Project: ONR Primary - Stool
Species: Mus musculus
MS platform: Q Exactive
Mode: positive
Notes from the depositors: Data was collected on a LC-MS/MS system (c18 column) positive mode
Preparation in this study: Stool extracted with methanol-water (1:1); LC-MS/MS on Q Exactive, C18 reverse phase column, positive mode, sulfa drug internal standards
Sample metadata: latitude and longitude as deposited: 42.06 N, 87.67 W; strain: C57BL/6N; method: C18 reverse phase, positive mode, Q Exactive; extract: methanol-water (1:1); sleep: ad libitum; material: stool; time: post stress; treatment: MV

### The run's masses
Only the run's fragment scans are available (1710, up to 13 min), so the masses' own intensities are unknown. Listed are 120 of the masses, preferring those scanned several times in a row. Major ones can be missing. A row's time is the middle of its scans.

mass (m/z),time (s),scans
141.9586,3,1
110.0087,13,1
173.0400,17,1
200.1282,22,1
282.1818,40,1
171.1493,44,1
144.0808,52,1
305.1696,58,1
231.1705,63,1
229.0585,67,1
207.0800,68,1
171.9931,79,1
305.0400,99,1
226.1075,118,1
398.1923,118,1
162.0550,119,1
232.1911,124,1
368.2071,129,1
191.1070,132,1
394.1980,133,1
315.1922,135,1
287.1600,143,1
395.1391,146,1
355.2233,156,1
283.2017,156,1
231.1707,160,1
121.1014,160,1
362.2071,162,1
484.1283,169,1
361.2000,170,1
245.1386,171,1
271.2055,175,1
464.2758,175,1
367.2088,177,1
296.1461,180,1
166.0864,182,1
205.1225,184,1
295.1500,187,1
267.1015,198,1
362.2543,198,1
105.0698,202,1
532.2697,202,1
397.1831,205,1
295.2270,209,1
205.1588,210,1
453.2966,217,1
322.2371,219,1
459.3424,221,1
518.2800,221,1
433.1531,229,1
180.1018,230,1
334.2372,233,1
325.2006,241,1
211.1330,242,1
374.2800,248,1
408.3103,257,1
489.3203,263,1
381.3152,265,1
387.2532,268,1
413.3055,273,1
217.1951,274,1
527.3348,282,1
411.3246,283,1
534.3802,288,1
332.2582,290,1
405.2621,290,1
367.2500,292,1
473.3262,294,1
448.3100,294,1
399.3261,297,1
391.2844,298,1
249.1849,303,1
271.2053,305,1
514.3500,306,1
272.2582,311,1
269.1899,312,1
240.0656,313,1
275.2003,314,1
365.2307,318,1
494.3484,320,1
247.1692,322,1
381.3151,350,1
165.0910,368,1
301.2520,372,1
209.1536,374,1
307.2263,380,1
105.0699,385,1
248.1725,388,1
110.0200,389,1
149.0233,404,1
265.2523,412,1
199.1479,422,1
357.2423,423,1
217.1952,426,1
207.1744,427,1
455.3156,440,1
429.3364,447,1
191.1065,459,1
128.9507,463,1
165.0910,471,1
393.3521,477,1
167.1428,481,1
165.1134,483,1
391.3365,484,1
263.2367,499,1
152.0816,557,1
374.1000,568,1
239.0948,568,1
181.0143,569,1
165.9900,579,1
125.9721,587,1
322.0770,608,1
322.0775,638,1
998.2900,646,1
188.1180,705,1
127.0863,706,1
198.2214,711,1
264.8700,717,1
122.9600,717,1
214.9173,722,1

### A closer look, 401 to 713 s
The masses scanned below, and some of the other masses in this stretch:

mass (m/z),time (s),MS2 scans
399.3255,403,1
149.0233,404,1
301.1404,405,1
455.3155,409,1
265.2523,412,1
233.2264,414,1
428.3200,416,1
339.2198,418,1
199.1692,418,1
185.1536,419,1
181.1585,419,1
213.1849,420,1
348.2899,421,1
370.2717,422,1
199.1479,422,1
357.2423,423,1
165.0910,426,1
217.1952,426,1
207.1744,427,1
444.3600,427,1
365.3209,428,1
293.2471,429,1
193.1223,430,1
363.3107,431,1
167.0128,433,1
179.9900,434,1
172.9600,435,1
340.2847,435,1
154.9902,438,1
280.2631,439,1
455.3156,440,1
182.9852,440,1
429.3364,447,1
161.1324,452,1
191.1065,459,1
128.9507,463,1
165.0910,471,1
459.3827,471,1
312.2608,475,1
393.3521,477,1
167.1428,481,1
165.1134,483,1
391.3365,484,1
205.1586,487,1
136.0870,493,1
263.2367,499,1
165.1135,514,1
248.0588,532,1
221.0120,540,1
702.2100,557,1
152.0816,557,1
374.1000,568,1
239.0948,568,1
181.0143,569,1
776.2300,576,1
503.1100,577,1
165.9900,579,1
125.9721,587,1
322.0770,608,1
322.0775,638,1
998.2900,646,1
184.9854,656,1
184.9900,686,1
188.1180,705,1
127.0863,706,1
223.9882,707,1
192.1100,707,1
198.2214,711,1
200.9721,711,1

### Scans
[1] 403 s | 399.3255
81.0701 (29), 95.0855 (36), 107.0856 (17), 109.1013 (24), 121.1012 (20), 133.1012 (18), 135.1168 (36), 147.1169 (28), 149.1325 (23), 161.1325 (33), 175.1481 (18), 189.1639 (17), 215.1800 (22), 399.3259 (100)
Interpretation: Level 3: related to the [M+H-2H2O]+ ion of ChenoDeoxyCholic acid, CC(CCC(=O)O)C1CCC2C3C(O)CC4CC(O)CCC4(C)C3CCC12C, with +C3H6 (+42.0470 Da). 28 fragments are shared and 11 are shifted. That gives C27H43O2+.
Peak assignments:
  81.0701: C6H9+
  95.0855: C7H11+
  107.0856: C8H11+
  109.1013: C8H13+
  121.1012: C9H13+
  133.1012: C10H13+
  135.1168: C10H15+
  147.1169: C11H15+
  149.1325: C11H17+
  161.1325: C12H17+
  175.1481: C13H19+
  189.1639: C14H21+
  215.1800: C16H23+
  399.3259: C27H43O2+ precursor

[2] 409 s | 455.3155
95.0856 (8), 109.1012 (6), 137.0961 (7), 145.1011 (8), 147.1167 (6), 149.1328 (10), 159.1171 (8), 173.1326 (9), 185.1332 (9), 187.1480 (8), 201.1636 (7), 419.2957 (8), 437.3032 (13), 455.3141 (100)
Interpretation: Composition C29H43O4+; not identified further.
Peak assignments:
  95.0856: C7H11+
  109.1012: C8H13+
  137.0961: C9H13O+
  145.1011: C11H13+
  147.1167: C11H15+
  149.1328: C11H17+
  159.1171: C12H15+
  173.1326: C13H17+
  185.1332: C14H17+
  187.1480: C14H19+
  201.1636: C15H21+
  419.2957: C29H39O2+ (loss of 2 H2O)
  455.3141: C29H43O4+ precursor

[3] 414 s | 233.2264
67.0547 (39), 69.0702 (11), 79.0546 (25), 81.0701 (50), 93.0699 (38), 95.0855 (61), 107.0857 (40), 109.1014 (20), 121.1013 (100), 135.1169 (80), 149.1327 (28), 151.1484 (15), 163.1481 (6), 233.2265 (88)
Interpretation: Composition C17H29+; not identified further.
Peak assignments:
  67.0547: C5H7+
  69.0702: C5H9+
  79.0546: C6H7+
  81.0701: C6H9+
  93.0699: C7H9+
  95.0855: C7H11+
  107.0857: C8H11+
  109.1014: C8H13+
  121.1013: C9H13+
  135.1169: C10H15+ (loss of C7H14)
  149.1327: C11H17+ (loss of C6H12)
  151.1484: C11H19+ (loss of C6H10)
  163.1481: C12H19+ (loss of C5H10)
  233.2265: C17H29+ precursor

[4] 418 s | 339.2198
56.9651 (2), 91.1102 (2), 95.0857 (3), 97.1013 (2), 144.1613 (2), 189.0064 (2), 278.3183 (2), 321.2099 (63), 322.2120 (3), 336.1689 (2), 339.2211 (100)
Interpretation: Losses from the precursor: H2O to 321.2099. Formula candidates: C19H32ClN2O+ 0.11. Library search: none.

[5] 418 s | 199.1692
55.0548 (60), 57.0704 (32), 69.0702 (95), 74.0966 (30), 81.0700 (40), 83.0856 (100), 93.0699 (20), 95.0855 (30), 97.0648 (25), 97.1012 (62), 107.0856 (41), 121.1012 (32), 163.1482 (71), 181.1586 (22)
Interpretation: Composition C12H23O2+; not identified further.
Peak assignments:
  55.0548: C4H7+
  57.0704: C4H9+
  69.0702: C5H9+
  81.0700: C6H9+
  83.0856: C6H11+
  93.0699: C7H9+
  95.0855: C7H11+
  97.0648: C6H9O+
  97.1012: C7H13+
  107.0856: C8H11+
  121.1012: C9H13+
  163.1482: C12H19+ (loss of 2 H2O)
  181.1586: C12H21O+ (loss of H2O)

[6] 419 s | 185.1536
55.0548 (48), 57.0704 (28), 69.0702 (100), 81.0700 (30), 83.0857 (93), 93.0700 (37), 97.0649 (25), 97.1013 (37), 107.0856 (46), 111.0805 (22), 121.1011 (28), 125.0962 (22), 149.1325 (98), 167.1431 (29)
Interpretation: [M+H]+ of C11H20O2; probably delta-Undecalactone, CCCCCCC1CCCC(=O)O1 or a near isomer.
Possible structures (probability):
  delta-Undecalactone, CCCCCCC1CCCC(=O)O1 as [M+H]+, p=0.31
  11-hydroxyundecanoic acid, O=C(O)CCCCCCCCCCO as [M+H-H2O]+, p=0.06
  CCCCCCC1(C)CCC(=O)O1 as [M+H]+, p=0.04
  other, p=0.59
Peak assignments:
  55.0548: C4H7+
  57.0704: C4H9+
  69.0702: C5H9+
  81.0700: C6H9+
  83.0857: C6H11+
  93.0700: C7H9+
  97.0649: C6H9O+ (loss of C5H12O)
  97.1013: C7H13+ (loss of C4H8O2)
  107.0856: C8H11+
  111.0805: C7H11O+ (loss of C4H10O)
  121.1011: C9H13+
  125.0962: C8H13O+ (loss of C3H8O)
  149.1325: C11H17+ (loss of 2 H2O)
  167.1431: C11H19O+ (loss of H2O)

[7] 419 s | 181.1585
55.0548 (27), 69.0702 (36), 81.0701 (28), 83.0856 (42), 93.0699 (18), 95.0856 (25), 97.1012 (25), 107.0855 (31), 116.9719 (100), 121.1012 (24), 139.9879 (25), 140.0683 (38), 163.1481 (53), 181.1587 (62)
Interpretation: Composition C12H21O+; not identified further.
Peak assignments:
  55.0548: C4H7+
  69.0702: C5H9+
  81.0701: C6H9+
  83.0856: C6H11+ (loss of C6H10O)
  93.0699: C7H9+ (loss of C5H12O)
  95.0856: C7H11+ (loss of C5H10O)
  97.1012: C7H13+ (loss of C5H8O)
  107.0855: C8H11+ (loss of C4H10O)
  121.1012: C9H13+ (loss of C3H8O)
  163.1481: C12H19+ (loss of H2O)
  181.1587: C12H21O+ precursor

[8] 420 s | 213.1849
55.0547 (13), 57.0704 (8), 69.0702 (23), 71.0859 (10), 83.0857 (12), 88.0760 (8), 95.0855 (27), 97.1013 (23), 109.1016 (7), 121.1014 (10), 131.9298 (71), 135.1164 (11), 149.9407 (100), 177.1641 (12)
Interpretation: Composition C13H25O2+; not identified further. This scan alone may not settle the call. Some main peaks are unassigned, so the spectrum may be mixed.

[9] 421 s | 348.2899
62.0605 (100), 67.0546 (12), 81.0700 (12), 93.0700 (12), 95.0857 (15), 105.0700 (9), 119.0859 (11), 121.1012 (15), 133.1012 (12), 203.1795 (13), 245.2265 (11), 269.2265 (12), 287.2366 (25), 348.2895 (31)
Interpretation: NAE 20:4, C22H37NO2, [M+H]+; N-acylethanolamine by its class-specific fragments.
Peak assignments:
  62.0605: C2H8NO+
  67.0546: C5H7+
  81.0700: C6H9+
  93.0700: C7H9+
  95.0857: C7H11+
  105.0700: C8H9+
  119.0859: C9H11+
  121.1012: C9H13+
  133.1012: C10H13+
  203.1795: C15H23+
  245.2265: C18H29+
  269.2265: C20H29+
  287.2366: C20H31O+ (loss of C2H7NO)
  348.2895: C22H38NO2+ precursor

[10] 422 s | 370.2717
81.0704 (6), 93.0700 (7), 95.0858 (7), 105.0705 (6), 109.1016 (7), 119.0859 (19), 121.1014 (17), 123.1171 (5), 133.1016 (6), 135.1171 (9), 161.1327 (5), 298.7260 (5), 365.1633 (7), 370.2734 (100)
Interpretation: Comes out with scan 9, and the two masses fit one molecule, C22H37NO2, as [M+H]+ there and [M+Na]+ here. A weak lead: NAE 20:4, C22H37NO2, [M+Na]+. This ion alone may not settle the call.
Peak assignments:
  81.0704: C6H9+
  93.0700: C7H9+
  95.0858: C7H11+
  105.0705: C8H9+
  109.1016: C8H13+
  119.0859: C9H11+
  121.1014: C9H13+
  123.1171: C9H15+
  133.1016: C10H13+
  135.1171: C10H15+
  161.1327: C12H17+
  370.2734: C22H37NNaO2+ precursor

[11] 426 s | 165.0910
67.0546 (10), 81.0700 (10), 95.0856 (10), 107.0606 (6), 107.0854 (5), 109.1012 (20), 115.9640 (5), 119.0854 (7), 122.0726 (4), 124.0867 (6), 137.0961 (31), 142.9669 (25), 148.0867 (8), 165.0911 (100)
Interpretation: [M+H]+ of C10H12O2; best candidate, uncertain: Duroquinone, CC1=C(C)C(=O)C(C)=C(C)C1=O.
Possible structures for C10H12O2 [M+H]+ (probability):
  Duroquinone, CC1=C(C)C(=O)C(C)=C(C)C1=O, p=0.60
  CC1=C2CCC(C)C=C2OC1=O, p=0.04
  other, p=0.36
Peak assignments:
  67.0546: C5H7+ (loss of C5H6O2)
  81.0700: C6H9+ (loss of C4H4O2)
  95.0856: C7H11+ (loss of C3H2O2)
  107.0854: C8H11+ (loss of C2H2O2)
  109.1012: C8H13+ (loss of C2O2)
  119.0854: C9H11+ (loss of CH2O2)
  122.0726: C8H10O+•
  137.0961: C9H13O+ (loss of CO)
  165.0911: C10H13O2+ precursor

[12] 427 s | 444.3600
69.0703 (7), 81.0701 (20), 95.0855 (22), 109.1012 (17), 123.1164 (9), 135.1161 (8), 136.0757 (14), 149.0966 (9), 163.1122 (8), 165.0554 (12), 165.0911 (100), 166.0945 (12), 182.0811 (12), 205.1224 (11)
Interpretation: Fragments with one fitting formula: 163.1122 C11H15O+, 149.0966 C10H13O+, 136.0757 C8H10NO+, 123.1164 C9H15+, 109.1012 C8H13+, 95.0855 C7H11+, 81.0701 C6H9+, 69.0703 C5H9+. Formula candidates: C25H51NO3P+ 0.12. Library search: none.

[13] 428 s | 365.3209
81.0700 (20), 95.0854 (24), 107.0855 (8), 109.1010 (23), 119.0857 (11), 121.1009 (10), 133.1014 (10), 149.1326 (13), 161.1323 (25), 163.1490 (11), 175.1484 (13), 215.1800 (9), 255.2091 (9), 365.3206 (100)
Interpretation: Tentative composition C27H41+. This scan alone may not settle the call.
Peak assignments:
  81.0700: C6H9+
  95.0854: C7H11+
  107.0855: C8H11+
  109.1010: C8H13+
  119.0857: C9H11+
  121.1009: C9H13+
  133.1014: C10H13+
  149.1326: C11H17+
  161.1323: C12H17+
  163.1490: C12H19+
  175.1484: C13H19+
  215.1800: C16H23+
  365.3206: C27H41+ precursor

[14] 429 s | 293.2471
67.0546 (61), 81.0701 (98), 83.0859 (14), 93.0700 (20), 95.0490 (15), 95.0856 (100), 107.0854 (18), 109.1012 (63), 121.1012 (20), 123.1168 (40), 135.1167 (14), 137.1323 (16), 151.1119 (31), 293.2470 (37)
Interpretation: A weak lead: FA 18:3 methyl ester, C19H32O2, [M+H]+.
Peak assignments:
  67.0546: C5H7+
  81.0701: C6H9+
  83.0859: C6H11+
  93.0700: C7H9+
  95.0490: C6H7O+
  95.0856: C7H11+
  107.0854: C8H11+
  109.1012: C8H13+
  121.1012: C9H13+
  123.1168: C9H15+
  135.1167: C10H15+
  137.1323: C10H17+
  151.1119: C10H15O+
  293.2470: C19H33O2+ precursor

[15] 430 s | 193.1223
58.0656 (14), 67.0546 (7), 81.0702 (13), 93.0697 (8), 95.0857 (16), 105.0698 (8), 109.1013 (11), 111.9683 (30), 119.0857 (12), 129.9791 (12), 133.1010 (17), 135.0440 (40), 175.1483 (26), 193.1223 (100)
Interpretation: C12H17O2+; most likely C12H16O2 as [M+H]+. No structure assigned.
Peak assignments:
  67.0546: C5H7+
  81.0702: C6H9+
  93.0697: C7H9+
  95.0857: C7H11+ (loss of C5H6O2)
  105.0698: C8H9+ (loss of C4H8O2)
  109.1013: C8H13+ (loss of C4H4O2)
  119.0857: C9H11+ (loss of C3H6O2)
  133.1010: C10H13+ (loss of C2H4O2)
  135.0440: C8H7O2+ (loss of C4H10)
  193.1223: C12H17O2+ precursor

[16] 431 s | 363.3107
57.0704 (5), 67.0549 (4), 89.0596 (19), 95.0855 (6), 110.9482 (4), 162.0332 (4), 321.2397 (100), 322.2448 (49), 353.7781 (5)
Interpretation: Composition C20H43O5+; not identified further. Some main peaks are unassigned, so the spectrum may be mixed.

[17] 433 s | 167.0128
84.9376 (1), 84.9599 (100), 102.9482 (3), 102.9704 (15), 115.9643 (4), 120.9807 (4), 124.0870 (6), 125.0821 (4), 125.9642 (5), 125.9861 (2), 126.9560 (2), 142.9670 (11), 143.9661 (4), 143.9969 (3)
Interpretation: Likely inorganic or metal-containing ion.

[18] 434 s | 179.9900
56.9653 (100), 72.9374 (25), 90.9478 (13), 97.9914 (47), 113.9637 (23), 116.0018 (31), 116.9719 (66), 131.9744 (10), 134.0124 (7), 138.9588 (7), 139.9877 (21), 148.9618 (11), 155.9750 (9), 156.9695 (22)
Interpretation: Likely inorganic or metal-containing ion.

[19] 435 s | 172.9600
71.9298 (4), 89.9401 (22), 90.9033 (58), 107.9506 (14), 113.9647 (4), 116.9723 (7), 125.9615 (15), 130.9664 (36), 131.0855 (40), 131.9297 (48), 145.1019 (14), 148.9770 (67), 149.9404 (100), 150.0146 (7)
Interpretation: Likely inorganic or metal-containing ion.

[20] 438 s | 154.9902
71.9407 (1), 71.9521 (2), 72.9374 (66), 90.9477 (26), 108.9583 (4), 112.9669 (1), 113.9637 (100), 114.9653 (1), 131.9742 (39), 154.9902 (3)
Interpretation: Likely inorganic or metal-containing ion.

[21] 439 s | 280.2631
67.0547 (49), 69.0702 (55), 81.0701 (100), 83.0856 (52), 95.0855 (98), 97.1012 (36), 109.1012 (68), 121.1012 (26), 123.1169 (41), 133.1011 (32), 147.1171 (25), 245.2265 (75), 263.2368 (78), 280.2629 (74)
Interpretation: A weak lead: FA 18:2 amide, C18H33NO, [M+H]+.
Peak assignments:
  67.0547: C5H7+
  69.0702: C5H9+
  81.0701: C6H9+
  83.0856: C6H11+
  95.0855: C7H11+
  97.1012: C7H13+
  109.1012: C8H13+
  121.1012: C9H13+
  123.1169: C9H15+
  133.1011: C10H13+
  147.1171: C11H15+
  245.2265: C18H29+ (loss of H2O + NH3)
  263.2368: C18H31O+ (loss of NH3)
  280.2629: C18H34NO+ precursor

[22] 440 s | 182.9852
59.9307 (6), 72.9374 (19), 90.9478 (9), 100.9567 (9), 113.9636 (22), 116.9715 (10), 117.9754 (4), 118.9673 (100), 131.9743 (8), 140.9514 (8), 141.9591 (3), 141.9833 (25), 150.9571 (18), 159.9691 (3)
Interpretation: Likely inorganic or metal-containing ion.

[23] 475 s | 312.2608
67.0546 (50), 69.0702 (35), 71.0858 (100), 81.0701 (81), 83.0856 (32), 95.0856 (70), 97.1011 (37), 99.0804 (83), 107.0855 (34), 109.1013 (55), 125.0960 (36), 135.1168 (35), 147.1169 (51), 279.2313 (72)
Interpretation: Tentative composition C19H35O3+. The selected precursor is its M+1 isotope peak.

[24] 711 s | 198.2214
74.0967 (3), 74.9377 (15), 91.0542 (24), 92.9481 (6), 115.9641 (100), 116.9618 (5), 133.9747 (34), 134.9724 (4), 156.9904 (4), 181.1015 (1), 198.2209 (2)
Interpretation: Tentative composition C13H28N+. Some main peaks are unassigned, so the spectrum may be mixed.

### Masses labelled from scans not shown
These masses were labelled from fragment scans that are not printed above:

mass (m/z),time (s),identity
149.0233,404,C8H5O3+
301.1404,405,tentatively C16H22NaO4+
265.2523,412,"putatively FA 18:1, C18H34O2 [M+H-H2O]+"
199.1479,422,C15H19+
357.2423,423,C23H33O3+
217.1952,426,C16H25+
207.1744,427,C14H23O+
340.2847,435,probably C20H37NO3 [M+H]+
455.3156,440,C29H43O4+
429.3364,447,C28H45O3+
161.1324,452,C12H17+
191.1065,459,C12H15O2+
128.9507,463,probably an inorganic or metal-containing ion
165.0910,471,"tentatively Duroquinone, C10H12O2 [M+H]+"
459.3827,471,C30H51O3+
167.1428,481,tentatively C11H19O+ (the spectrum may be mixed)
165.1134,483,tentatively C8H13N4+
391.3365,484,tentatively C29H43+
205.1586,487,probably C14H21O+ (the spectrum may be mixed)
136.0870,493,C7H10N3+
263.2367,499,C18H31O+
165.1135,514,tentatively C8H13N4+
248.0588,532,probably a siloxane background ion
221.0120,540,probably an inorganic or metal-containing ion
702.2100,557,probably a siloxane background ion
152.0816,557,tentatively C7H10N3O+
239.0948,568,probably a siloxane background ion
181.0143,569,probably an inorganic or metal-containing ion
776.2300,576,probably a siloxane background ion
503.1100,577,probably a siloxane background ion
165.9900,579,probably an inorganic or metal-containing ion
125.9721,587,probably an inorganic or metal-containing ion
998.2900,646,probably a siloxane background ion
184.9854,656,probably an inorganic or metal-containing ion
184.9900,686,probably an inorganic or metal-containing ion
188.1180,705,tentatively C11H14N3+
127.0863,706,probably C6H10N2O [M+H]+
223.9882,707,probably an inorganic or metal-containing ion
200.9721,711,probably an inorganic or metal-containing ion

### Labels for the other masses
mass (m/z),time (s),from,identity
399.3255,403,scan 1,C27H43O2+
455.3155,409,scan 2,C29H43O4+
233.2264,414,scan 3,C17H29+
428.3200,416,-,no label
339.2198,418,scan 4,no label
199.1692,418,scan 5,C12H23O2+
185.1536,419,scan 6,"likely delta-Undecalactone or an isomer, C11H20O2 [M+H]+"
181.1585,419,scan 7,C12H21O+
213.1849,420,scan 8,probably C13H25O2+ (the spectrum may be mixed)
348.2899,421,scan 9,"NAE 20:4, C22H37NO2 [M+H]+"
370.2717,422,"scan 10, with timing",probably [M+Na]+ of the molecule that gives 348.2899 (NAE 20:4)
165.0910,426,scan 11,"tentatively Duroquinone, C10H12O2 [M+H]+"
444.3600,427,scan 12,no label
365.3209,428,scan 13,tentatively C27H41+
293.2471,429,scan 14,"tentatively FA 18:3 methyl ester, C19H32O2 [M+H]+"
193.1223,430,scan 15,probably C12H16O2 [M+H]+
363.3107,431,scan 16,probably C20H43O5+ (the spectrum may be mixed)
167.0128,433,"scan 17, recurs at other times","probably an inorganic or metal-containing ion (perhaps background, or a peak's tail)"
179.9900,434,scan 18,probably an inorganic or metal-containing ion
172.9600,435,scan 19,probably an inorganic or metal-containing ion
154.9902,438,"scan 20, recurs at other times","probably an inorganic or metal-containing ion (perhaps background, or a peak's tail)"
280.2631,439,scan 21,"tentatively FA 18:2 amide, C18H33NO [M+H]+"
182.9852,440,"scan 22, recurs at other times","probably an inorganic or metal-containing ion (perhaps background, or a peak's tail)"
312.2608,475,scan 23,perhaps an isotope peak of C19H35O3+
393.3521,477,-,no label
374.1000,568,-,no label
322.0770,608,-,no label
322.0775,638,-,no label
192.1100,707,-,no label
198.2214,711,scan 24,tentatively C13H28N+ (the spectrum may be mixed)

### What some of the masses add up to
- At 421 s, 2 masses probably come from one molecule, NAE 20:4 (C22H37NO2): 348.2899 [M+H]+ and 370.2717 [M+Na]+.